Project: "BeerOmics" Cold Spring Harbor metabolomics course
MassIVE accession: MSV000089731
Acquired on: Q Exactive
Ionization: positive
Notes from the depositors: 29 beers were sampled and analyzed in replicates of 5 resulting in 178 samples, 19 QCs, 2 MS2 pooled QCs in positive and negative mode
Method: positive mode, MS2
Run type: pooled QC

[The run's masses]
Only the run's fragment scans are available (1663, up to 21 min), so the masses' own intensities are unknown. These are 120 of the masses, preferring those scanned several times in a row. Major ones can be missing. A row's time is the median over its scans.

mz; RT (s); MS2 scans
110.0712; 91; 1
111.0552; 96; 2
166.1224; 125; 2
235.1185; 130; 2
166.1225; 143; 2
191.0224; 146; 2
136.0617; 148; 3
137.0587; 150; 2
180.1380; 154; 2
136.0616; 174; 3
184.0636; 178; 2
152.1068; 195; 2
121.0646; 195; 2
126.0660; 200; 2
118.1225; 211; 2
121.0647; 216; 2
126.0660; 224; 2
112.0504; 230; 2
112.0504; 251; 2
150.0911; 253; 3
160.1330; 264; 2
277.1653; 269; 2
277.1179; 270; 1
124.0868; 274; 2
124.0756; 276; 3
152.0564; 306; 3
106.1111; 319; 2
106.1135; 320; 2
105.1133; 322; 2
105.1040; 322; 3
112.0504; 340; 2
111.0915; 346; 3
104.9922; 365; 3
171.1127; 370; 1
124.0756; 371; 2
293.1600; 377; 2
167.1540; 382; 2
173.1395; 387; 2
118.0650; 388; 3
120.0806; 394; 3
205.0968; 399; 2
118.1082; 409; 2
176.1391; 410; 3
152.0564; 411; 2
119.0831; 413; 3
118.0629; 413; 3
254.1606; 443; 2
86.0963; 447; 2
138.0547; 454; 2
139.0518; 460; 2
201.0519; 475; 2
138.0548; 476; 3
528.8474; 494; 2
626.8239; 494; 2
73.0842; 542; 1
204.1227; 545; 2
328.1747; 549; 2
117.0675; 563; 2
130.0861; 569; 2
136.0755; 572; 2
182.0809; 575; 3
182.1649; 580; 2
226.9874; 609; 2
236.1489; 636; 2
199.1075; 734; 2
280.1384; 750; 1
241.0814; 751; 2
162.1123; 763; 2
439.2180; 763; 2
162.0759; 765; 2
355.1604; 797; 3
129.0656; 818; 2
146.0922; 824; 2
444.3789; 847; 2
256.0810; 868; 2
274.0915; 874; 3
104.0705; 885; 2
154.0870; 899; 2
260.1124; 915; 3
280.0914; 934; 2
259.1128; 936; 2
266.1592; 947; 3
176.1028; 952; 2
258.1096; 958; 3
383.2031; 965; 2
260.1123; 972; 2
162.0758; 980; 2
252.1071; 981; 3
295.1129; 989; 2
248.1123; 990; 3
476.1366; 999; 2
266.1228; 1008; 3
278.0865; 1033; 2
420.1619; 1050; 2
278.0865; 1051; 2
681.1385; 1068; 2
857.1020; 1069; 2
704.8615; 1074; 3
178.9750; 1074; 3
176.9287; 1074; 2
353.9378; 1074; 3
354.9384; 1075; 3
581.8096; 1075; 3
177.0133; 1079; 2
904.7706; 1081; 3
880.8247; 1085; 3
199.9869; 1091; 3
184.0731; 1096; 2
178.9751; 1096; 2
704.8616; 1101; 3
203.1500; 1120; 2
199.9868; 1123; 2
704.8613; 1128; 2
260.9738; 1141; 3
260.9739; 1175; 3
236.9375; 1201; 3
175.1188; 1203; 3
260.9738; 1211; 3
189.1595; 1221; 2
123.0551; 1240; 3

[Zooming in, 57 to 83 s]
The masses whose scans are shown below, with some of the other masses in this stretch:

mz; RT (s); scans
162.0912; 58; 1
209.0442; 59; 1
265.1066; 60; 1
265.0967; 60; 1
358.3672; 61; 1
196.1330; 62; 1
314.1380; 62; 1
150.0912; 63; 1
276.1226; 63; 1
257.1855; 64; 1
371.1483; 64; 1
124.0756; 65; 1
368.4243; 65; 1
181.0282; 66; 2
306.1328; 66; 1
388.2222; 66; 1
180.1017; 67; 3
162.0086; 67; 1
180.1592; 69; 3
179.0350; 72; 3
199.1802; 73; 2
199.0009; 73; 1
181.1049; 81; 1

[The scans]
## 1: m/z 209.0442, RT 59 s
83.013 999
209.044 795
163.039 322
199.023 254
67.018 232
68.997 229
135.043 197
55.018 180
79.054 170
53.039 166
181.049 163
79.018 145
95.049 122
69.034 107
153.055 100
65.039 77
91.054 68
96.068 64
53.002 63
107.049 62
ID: Composition C10H9O5+; not identified further.
Annotated peaks: 53.002 C3HO+; 53.039 C4H5+; 55.018 C3H3O+; 65.039 C5H5+; 67.018 C4H3O+; 68.997 C3HO2+; 69.034 C4H5O+; 79.018 C5H3O+; 79.054 C6H7+; 83.013 C4H3O2+; 91.054 C7H7+; 95.049 C6H7O+; 107.049 C7H7O+; 135.043 C8H7O2+ (C2H2O3 lost); 153.055 C8H9O3+ (C2O2 lost); 163.039 C9H7O3+ (CH2O2 lost); 181.049 C9H9O4+ (CO lost); 209.044 precursor

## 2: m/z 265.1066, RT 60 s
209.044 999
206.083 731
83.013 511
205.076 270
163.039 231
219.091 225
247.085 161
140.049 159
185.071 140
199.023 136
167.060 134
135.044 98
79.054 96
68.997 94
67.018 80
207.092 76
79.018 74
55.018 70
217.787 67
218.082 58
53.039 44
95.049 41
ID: Best ion formula, uncertain: C14H17O5+.

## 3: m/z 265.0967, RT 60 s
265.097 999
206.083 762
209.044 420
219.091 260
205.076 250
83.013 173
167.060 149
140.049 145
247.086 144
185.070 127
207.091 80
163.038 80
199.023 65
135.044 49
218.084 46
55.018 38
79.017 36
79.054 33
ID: Likely Perlolyrine, OCc1ccc(-c2nccc3c2[nH]c2ccccc23)o1 (C16H12N2O2, [M+H]+).
Annotated peaks: 55.018 C3H3O+; 79.017 C5H3O+; 79.054 C6H7+; 83.013 C4H3O2+; 135.044 C8H7O2+; 140.049 C10H6N+; 167.060 C11H7N2+ (piece *c1nccc2c1[nH]c1ccccc12); 185.070 C11H9N2O+ (C5H4O lost); 205.076 C14H9N2+ (C2H4O2 lost); 206.083 C14H10N2+•; 207.091 C14H11N2+ (C2H2O2 lost); 219.091 C15H11N2+ (CH2O2 lost); 247.086 C16H11N2O+ (H2O lost); 265.097 precursor
Structure candidates for C16H12N2O2 [M+H]+, most likely first: 0.73 Perlolyrine, OCc1ccc(-c2nccc3c2[nH]c2ccccc23)o1; 0.03 [2-(9H-pyrido[3,4-b]indol-1-yl)furan-3-yl]methanol, OCc1ccoc1-c1nccc2c1[nH]c1ccccc12; 0.24 something else

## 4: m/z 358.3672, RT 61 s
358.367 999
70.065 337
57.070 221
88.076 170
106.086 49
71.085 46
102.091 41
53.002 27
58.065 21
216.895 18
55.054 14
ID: Composition C22H48NO2+; not identified further.
Annotated peaks: 55.054 C4H7+; 57.070 C4H9+; 71.085 C5H11+; 358.367 precursor

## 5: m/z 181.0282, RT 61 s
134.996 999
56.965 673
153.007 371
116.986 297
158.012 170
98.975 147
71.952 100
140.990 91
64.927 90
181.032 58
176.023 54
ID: Probably not a sample metabolite as such: calcium adduct ion, CaC6H9N2O2+.

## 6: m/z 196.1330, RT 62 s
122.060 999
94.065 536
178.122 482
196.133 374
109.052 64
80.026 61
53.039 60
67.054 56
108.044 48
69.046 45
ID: Composition C11H18NO2+; not identified further.
Annotated peaks: 53.039 C4H5+; 67.054 C5H7+; 94.065 C6H8N+; 108.044 C6H6NO+ (C5H12O lost); 122.060 C7H8NO+ (C4H10O lost); 178.122 C11H16NO+ (H2O lost); 196.133 precursor

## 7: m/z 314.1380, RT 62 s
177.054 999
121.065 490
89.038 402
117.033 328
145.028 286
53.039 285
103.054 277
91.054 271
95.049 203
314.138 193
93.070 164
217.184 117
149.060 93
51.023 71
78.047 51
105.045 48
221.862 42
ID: Putatively feruloyltyramine (C18H19NO4, [M+H]+): COc1cc(C=CC(O)=NCCc2ccc(O)cc2)ccc1O. Class: Phenols.
Annotated peaks: 53.039 C4H5+; 89.038 C7H5+; 91.054 C7H7+ benzyl/tropylium; 93.070 C7H9+; 95.049 C6H7O+ (piece *c1ccc(O)cc1); 103.054 C8H7+; 117.033 C8H5O+; 121.065 C8H9O+ (piece *CCc1ccc(O)cc1); 145.028 C9H5O2+; 149.060 C9H9O2+ (piece *C=Cc1ccc(O)c(OC)c1); 177.054 C10H9O3+; 314.138 precursor

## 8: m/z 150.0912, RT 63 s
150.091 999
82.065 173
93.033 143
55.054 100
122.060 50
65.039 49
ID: Likely formula C9H11NO ([M+H]+, ion C9H12NO+).
Annotated peaks: 55.054 C4H7+ (C5H5NO lost); 65.039 C5H5+ (C4H7NO lost); 82.065 C5H8N+ (C4H4O lost); 93.033 C6H5O+ (C3H7N lost); 122.060 C7H8NO+ (C2H4 lost); 150.091 precursor
Structure candidates, most likely first: 0.11 1,6,9,9a-tetrahydroquinolizin-4-one, O=C1C=CCC2CC=CCN12 as [M+H]+; 0.06 Ecgonidine, CN1C2CC=C(C(=O)O)C1CC2 as [M+H-H2O]+; 0.83 something else

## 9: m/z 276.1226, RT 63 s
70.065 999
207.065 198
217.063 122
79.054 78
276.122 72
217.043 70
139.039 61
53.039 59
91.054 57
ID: Composition C15H18NO4+; not identified further.
Annotated peaks: 53.039 C4H5+; 70.065 C4H8N+; 79.054 C6H7+; 91.054 C7H7+; 139.039 C7H7O3+; 207.065 C11H11O4+ (C4H7N lost); 276.122 precursor

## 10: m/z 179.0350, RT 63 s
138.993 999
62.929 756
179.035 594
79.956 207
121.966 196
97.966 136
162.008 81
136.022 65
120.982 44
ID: Likely inorganic or metal-containing ion.

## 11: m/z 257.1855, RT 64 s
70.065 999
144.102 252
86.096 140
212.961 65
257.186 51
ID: Likely formula C13H24N2O3 ([M+H]+, ion C13H25N2O3+). Likely class: Carboxylic acids and derivatives.
Annotated peaks: 70.065 C4H8N+; 86.096 C5H12N+; 144.102 C7H14NO2+; 257.186 precursor
Structure candidates for C13H24N2O3 [M+H]+, most likely first: 0.45 CCOC(=O)C1CCCN1C(=O)C(N)C(C)CC; 0.55 something else

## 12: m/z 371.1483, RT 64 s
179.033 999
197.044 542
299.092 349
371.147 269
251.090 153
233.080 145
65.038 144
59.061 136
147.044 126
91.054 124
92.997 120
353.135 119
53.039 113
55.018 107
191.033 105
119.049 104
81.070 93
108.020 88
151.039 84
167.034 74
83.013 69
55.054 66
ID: Composition C21H23O6+; not identified further.
Annotated peaks: 53.039 C4H5+; 55.018 C3H3O+; 55.054 C4H7+; 65.038 C5H5+; 81.070 C6H9+; 83.013 C4H3O2+; 91.054 C7H7+; 119.049 C8H7O+; 147.044 C9H7O2+; 151.039 C8H7O3+; 167.034 C8H7O4+; 179.033 C9H7O4+; 191.033 C10H7O4+; 197.044 C9H9O5+; 233.080 C13H13O4+; 299.092 C17H15O5+ (C4H8O lost); 371.147 precursor

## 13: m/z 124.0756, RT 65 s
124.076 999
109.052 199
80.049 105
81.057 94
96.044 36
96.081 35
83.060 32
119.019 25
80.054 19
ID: Likely formula C7H9NO ([M+H]+, ion C7H10NO+). Likely class: Pyridines and derivatives.
Annotated peaks: 80.049 C5H6N+ (C2H4O lost); 96.044 C5H6NO+ (C2H4 lost); 96.081 C6H10N+ (CO lost); 109.052 C6H7NO+•; 124.076 precursor
Structure candidates for C7H9NO [M+H]+, most likely first: 0.07 2-ethylpyridin-3-ol, CCc1ncccc1O; 0.04 5-ethylpyridin-3-ol, CCc1cncc(O)c1; 0.89 something else

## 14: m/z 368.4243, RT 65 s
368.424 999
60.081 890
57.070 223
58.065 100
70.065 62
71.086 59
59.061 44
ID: Composition C25H54N+; not identified further. Likely class: Organonitrogen compounds.
Annotated peaks: 57.070 C4H9+; 58.065 C3H8N+; 60.081 C3H10N+; 71.086 C5H11+; 368.424 precursor

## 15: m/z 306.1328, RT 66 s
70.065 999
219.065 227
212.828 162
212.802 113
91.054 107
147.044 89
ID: Candidate ion formulas, none certain: C16H20NO5+ 0.84. Assuming C16H20NO5+: fragment formulas: 219.065 C12H11O4+, 147.044 C9H7O2+, 91.054 C7H7+, 70.065 C4H8N+.

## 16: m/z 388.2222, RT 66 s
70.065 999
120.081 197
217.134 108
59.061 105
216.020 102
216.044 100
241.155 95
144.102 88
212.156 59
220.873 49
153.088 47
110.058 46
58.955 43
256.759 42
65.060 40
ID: Likely formula C21H29N3O4 ([M+H]+, ion C21H30N3O4+). Likely class: Carboxylic acids and derivatives.
Annotated peaks: 59.061 C2H7N2+; 70.065 C4H8N+; 120.081 C8H10N+; 144.102 C7H14NO2+; 217.134 C13H17N2O+; 241.155 C12H21N2O3+
Structure candidates for C21H29N3O4 [M+H]+, most likely first: 0.15 CCOC(=O)C1CCCN1C(=O)C(Cc1ccccc1)NC(=O)C1CCCN1 (in silico); 0.04 CCOC(=O)C(Cc1ccccc1)NC(=O)C1CCCN1C(=O)C1CCCN1 (in silico); 0.81 something else

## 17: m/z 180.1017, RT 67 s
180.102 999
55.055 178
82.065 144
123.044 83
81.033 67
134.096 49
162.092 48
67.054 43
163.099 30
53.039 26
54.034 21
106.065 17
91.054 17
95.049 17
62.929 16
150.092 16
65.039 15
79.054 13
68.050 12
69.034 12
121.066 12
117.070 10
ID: Likely formula C10H13NO2 ([M+H]+, ion C10H14NO2+).
Annotated peaks: 53.039 C4H5+; 54.034 C3H4N+; 55.055 C4H7+; 65.039 C5H5+; 67.054 C5H7+; 68.050 C4H6N+; 69.034 C4H5O+; 79.054 C6H7+; 81.033 C5H5O+ (C5H9NO lost); 82.065 C5H8N+ (C5H6O2 lost); 91.054 C7H7+ (C3H7NO2 lost); 95.049 C6H7O+ (C4H7NO lost); 106.065 C7H8N+ (C3H6O2 lost); 117.070 C9H9+ (CH5NO2 lost); 121.066 C8H9O+ (C2H5NO lost); 123.044 C7H7O2+ (C3H7N lost); 134.096 C9H12N+ (CH2O2 lost); 150.092 C9H12NO+ (CH2O lost); 162.092 C10H12NO+ (H2O lost); 163.099 C10H13NO+•; 180.102 precursor
Structure candidates for C10H13NO2 [M+H]+, most likely first: 0.19 OCc1ccc(C2=NCCCC2)o1 (in silico); 0.81 something else

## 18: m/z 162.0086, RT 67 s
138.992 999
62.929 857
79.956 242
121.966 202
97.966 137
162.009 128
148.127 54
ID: Likely inorganic or metal-containing ion.

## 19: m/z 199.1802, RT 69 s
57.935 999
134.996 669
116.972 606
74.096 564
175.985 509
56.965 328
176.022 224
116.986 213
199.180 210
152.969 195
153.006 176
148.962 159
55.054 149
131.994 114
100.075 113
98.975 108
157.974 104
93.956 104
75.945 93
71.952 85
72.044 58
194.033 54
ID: Best ion formula, uncertain: C11H23N2O+. The call may need more than this one scan. Much of the strong signal is not assigned to this ion.

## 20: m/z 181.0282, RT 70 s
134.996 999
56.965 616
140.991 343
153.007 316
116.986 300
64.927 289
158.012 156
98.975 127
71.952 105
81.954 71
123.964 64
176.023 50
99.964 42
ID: Probably not a sample metabolite as such: calcium adduct ion, CaC6H9N2O2+.

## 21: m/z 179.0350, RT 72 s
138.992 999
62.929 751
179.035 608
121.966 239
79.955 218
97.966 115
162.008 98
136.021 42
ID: Likely inorganic or metal-containing ion.

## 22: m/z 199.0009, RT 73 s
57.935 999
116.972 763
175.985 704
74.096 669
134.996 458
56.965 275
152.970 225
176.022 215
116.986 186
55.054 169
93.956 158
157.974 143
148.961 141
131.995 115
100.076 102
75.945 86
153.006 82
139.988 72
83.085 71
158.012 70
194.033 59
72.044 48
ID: Likely inorganic or metal-containing ion.

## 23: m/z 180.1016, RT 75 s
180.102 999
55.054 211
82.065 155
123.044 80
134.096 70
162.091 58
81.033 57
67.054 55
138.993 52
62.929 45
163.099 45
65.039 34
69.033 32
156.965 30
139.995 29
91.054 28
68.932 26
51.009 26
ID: Likely formula C10H13NO2 ([M+H]+, ion C10H14NO2+).
Annotated peaks: 55.054 C4H7+; 65.039 C5H5+; 67.054 C5H7+; 69.033 C4H5O+; 81.033 C5H5O+ (C5H9NO lost); 82.065 C5H8N+ (C5H6O2 lost); 91.054 C7H7+ (C3H7NO2 lost); 123.044 C7H7O2+ (C3H7N lost); 134.096 C9H12N+ (CH2O2 lost); 162.091 C10H12NO+ (H2O lost); 163.099 C10H13NO+•; 180.102 precursor
Structure candidates for C10H13NO2 [M+H]+, most likely first: 0.19 OCc1ccc(C2=NCCCC2)o1 (in silico); 0.81 something else

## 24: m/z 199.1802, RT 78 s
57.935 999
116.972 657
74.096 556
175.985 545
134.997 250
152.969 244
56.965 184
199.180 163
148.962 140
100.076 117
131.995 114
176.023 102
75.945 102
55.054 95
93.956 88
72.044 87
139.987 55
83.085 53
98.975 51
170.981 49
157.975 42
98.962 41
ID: Best ion formula, uncertain: C11H23N2O+. The call may need more than this one scan. Much of the strong signal is not assigned to this ion.

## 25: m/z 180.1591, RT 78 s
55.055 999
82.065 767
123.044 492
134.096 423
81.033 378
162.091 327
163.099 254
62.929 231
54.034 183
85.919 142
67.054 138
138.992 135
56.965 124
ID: Unknown.

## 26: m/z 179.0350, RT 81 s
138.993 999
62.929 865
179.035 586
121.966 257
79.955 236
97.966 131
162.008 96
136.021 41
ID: Likely inorganic or metal-containing ion.

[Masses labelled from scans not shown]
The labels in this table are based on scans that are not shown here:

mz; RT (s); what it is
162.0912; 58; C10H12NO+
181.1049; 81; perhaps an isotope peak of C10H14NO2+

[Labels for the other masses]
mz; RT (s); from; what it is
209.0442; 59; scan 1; C10H9O5+
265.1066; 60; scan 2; tentatively C14H17O5+
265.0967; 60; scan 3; likely Perlolyrine, C16H12N2O2 [M+H]+
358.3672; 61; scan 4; C22H48NO2+
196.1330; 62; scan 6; C11H18NO2+
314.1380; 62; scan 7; putatively feruloyltyramine, C18H19NO4 [M+H]+
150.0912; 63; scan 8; probably C9H11NO [M+H]+
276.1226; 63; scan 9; C15H18NO4+
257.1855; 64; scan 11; probably C13H24N2O3 [M+H]+
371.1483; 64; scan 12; C21H23O6+
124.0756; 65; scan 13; probably C7H9NO [M+H]+
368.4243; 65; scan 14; C25H54N+
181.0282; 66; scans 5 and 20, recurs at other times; probably a calcium adduct ion (perhaps background, or a peak's tail)
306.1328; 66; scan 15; no label
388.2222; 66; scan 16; probably C21H29N3O4 [M+H]+
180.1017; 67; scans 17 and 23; probably C10H13NO2 [M+H]+
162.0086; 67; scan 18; probably an inorganic or metal-containing ion
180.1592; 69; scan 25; no label
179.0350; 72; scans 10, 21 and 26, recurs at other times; probably an inorganic or metal-containing ion (perhaps background, or a peak's tail)
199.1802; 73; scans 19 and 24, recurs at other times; tentatively C11H23N2O+ (the spectrum may be mixed) (perhaps background, or a peak's tail)
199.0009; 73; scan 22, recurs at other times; probably an inorganic or metal-containing ion (perhaps background, or a peak's tail)